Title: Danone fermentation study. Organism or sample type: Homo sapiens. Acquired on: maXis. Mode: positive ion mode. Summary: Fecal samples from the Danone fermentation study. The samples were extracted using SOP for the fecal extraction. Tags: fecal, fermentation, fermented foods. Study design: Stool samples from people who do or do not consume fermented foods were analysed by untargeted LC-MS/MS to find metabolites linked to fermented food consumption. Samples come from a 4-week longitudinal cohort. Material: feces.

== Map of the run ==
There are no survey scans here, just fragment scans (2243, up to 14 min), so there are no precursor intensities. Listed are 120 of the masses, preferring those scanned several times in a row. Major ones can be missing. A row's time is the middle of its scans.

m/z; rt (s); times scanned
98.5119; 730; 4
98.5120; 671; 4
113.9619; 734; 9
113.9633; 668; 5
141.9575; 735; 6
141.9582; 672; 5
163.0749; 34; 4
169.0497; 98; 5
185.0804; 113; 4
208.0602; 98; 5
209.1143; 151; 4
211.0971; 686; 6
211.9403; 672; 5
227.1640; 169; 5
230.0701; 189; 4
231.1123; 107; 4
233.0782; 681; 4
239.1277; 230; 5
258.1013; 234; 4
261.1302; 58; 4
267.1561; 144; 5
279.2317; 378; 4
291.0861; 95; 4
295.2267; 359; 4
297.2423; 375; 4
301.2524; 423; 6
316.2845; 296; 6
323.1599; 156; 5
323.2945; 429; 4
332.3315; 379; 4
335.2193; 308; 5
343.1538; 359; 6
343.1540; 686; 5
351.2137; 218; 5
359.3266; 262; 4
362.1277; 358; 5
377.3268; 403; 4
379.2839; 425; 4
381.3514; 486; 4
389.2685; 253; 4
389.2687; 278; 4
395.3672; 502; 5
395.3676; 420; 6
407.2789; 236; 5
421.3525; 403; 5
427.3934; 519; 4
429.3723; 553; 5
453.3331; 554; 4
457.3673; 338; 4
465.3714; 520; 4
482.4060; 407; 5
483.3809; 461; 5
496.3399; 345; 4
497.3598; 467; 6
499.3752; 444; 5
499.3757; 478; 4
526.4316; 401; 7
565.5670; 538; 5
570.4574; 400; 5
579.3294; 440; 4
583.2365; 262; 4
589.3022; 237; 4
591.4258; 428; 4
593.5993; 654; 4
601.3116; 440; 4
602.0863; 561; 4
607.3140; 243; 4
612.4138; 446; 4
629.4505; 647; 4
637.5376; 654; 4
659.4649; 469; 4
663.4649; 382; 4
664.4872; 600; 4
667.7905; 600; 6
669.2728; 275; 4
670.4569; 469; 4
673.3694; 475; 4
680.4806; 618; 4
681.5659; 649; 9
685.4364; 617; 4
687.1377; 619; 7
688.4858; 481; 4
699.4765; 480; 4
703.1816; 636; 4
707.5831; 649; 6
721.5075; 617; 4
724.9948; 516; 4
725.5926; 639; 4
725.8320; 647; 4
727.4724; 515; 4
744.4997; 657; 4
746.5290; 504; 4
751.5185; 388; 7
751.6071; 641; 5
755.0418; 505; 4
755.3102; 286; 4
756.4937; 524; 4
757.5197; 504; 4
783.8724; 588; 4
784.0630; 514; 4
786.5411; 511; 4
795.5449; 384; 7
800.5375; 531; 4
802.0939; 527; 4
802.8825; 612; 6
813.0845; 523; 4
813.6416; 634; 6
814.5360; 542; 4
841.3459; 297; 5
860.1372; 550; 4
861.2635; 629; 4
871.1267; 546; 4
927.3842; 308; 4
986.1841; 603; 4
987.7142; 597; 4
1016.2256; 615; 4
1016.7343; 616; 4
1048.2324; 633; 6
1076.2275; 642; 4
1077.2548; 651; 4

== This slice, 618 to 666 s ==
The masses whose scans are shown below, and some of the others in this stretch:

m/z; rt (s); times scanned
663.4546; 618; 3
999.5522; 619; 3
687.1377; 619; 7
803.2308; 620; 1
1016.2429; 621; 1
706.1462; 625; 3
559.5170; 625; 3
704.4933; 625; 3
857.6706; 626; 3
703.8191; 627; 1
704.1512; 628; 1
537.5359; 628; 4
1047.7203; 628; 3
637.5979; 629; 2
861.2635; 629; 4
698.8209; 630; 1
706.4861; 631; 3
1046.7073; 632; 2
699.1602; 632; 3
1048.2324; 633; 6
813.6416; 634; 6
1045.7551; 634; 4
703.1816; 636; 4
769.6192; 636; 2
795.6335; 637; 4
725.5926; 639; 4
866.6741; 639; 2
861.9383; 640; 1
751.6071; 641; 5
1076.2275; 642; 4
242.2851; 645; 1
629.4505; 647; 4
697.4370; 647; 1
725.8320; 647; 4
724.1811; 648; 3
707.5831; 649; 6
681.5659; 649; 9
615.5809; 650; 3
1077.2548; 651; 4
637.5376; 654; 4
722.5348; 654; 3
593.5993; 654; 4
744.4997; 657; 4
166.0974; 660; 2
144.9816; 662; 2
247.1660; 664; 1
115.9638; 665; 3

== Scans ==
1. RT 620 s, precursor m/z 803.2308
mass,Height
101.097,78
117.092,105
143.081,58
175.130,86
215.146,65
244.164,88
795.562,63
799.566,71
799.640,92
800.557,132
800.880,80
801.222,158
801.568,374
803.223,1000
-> Fragments with one fitting formula: 143.081 C6H11N2O2+.

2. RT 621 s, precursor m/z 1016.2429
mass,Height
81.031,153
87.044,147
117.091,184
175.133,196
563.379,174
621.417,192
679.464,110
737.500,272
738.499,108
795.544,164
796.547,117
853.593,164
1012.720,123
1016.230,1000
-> Fragments with one fitting formula: 117.091 C6H13O2+, 87.044 C4H7O2+.

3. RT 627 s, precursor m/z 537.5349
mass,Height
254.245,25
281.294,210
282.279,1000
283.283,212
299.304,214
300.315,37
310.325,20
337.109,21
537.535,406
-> Tentatively N-[2-(hexadecanoylamino)ethyl]hexadecanamide, CCCCCCCCCCCCCCCC(=O)NCCNC(=O)CCCCCCCCCCCCCCC or a related isomer (C34H68N2O2, [M+H]+). A better scan would help confirm this.
Annotated peaks: m/z 537.535 C34H69N2O2+ (precursor); m/z 282.279 C18H36NO+; m/z 281.294 C18H37N2+

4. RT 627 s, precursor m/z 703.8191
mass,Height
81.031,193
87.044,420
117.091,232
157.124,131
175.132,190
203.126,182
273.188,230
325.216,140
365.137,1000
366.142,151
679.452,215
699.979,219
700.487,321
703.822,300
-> Fragments with one fitting formula: 117.091 C6H13O2+, 87.044 C4H7O2+.

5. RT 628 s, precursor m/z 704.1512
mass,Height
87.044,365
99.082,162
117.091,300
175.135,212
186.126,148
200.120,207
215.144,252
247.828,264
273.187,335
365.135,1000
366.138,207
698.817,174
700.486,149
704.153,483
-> Fragments with one fitting formula: 117.091 C6H13O2+, 87.044 C4H7O2+.

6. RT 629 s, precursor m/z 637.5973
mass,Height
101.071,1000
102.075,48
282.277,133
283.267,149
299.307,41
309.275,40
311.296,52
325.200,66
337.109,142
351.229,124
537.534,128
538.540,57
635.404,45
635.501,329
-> Reads as inorganic or metal-containing ion. A better scan would help confirm this.

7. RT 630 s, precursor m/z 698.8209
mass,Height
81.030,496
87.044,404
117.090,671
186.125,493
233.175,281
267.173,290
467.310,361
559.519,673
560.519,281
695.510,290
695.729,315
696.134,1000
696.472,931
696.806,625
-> Fragments with one fitting formula: 87.044 C4H7O2+.

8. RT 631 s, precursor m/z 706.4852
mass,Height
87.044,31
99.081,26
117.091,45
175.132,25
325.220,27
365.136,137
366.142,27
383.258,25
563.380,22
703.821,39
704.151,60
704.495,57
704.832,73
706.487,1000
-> Fragments with one fitting formula: 117.091 C6H13O2+, 87.044 C4H7O2+.

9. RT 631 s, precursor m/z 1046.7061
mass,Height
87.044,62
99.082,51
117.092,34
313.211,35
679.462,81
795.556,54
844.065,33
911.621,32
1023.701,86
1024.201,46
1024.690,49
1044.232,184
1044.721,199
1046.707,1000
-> Fragments with one fitting formula: 87.044 C4H7O2+.

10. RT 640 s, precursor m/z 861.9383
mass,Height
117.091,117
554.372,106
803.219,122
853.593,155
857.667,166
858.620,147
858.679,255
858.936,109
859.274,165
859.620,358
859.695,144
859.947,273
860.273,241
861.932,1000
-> Fragments with one fitting formula: 117.091 C6H13O2+.

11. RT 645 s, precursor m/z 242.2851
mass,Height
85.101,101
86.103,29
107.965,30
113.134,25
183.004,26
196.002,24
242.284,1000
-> Tentative composition C16H36N+. A better scan would help confirm this.

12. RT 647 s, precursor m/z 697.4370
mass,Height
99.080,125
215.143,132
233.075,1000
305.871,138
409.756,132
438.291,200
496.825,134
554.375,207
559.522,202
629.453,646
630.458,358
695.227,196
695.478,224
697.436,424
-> Fragments with one fitting formula: 99.080 C6H11O+.

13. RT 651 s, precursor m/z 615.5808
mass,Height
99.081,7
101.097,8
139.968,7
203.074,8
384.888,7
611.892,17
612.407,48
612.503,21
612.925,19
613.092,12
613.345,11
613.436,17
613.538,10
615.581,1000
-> Tentative composition C38H76N2NaO2+. This ion alone may not settle the call.

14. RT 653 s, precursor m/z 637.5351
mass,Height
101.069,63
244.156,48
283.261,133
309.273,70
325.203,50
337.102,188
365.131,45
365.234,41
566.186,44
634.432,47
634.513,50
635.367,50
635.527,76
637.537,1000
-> Reads as inorganic or metal-containing ion. A better scan would help confirm this.

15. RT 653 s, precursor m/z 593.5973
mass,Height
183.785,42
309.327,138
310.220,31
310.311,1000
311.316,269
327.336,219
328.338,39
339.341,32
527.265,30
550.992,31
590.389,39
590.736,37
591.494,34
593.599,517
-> Tentatively CCCCCCCCCCCCCCCCCC(=O)NCCNC(=O)CCCCCCCCCCCCCCCCC or a related isomer (C38H76N2O2, [M+H]+). A better scan would help confirm this.
Annotated peaks: m/z 593.599 C38H77N2O2+ (precursor); m/z 327.336 C20H43N2O+; m/z 310.311 C20H40NO+; m/z 309.327 C20H41N2+

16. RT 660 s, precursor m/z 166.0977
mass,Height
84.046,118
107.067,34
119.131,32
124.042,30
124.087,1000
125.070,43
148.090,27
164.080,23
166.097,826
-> C8H12N3O+; most likely C8H11N3O as [M+H]+. No structure assigned. A better scan would help confirm this.
Ranked candidates for C8H11N3O [M+H]+: 6% CC(=O)Nc1cnc(C)nc1C (in silico); 5% N-(2,5-dimethylpyrimidin-4-yl)acetamide, CC(=O)Nc1nc(C)ncc1C (in silico); 5% N-(4,6-dimethylpyrimidin-2-yl)acetamide, CC(=O)Nc1nc(C)cc(C)n1; 5% 1-(4,6-dimethyl-1,3,5-triazin-2-yl)propan-2-one, CC(=O)Cc1nc(C)nc(C)n1; 79% other
Annotated peaks: m/z 166.097 C8H12N3O+ (precursor); m/z 125.070 C6H9N2O+ (C2H3N lost); m/z 124.087 C6H10N3+ (C2H2O lost)

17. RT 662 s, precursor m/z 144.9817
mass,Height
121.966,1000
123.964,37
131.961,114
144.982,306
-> Reads as inorganic or metal-containing ion.

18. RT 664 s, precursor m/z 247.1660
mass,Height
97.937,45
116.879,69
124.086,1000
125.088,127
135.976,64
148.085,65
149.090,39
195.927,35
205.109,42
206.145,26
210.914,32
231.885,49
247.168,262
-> Composition C12H19N6+; not identified further. A better scan would help confirm this.

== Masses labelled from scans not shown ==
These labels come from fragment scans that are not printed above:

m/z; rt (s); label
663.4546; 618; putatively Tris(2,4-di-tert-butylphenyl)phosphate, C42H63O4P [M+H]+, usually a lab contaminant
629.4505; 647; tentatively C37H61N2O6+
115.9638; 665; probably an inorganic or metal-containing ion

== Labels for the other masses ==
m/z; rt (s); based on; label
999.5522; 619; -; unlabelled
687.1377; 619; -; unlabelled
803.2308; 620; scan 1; unlabelled
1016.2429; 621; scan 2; unlabelled
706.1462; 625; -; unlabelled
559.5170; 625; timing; probably [M+Na]+ of the molecule that gives 537.5359 (tentatively N-[2-(hexadecanoylamino)ethyl]hexadecanamide or an isomer), usually a lab contaminant
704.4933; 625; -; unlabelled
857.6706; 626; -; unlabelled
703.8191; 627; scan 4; unlabelled
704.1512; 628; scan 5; unlabelled
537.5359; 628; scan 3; tentatively N-[2-(hexadecanoylamino)ethyl]hexadecanamide or an isomer, C34H68N2O2 [M+H]+, usually a lab contaminant
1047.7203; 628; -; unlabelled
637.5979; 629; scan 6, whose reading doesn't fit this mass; unlabelled
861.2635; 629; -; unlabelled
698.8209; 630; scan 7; unlabelled
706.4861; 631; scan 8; unlabelled
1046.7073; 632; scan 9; unlabelled
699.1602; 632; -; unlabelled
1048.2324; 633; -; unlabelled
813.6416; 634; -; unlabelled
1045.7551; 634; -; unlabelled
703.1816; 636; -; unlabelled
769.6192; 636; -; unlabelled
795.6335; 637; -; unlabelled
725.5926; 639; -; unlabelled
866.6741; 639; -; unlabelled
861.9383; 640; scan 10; unlabelled
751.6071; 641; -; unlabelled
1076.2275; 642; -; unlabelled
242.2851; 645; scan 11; tentatively C16H36N+
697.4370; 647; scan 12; unlabelled
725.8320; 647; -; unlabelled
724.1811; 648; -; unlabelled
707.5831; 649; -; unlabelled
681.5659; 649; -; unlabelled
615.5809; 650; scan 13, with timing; probably [M+Na]+ of the molecule that gives 593.5993 (C38H76N2O2), usually a lab contaminant
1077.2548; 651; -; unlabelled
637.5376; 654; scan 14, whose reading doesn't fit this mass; unlabelled
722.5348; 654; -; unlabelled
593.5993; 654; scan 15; tentatively CCCCCCCCCCCCCCCCCC(=O)NCCNC(=O)CCCCCCCCCCCCCCCCC or an isomer, C38H76N2O2 [M+H]+, usually a lab contaminant
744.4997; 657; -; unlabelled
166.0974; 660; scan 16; probably C8H11N3O [M+H]+
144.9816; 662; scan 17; probably an inorganic or metal-containing ion
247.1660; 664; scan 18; probably C12H19N6+

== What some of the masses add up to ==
- At 628 s, 2 masses probably come from one molecule, tentatively N-[2-(hexadecanoylamino)ethyl]hexadecanamide or an isomer (C34H68N2O2), usually a lab contaminant: 537.5359 [M+H]+ and 559.5170 [M+Na]+.
- At 654 s, 2 masses probably come from one molecule, tentatively CCCCCCCCCCCCCCCCCC(=O)NCCNC(=O)CCCCCCCCCCCCCCCCC or an isomer (C38H76N2O2), usually a lab contaminant: 593.5993 [M+H]+ and 615.5809 [M+Na]+.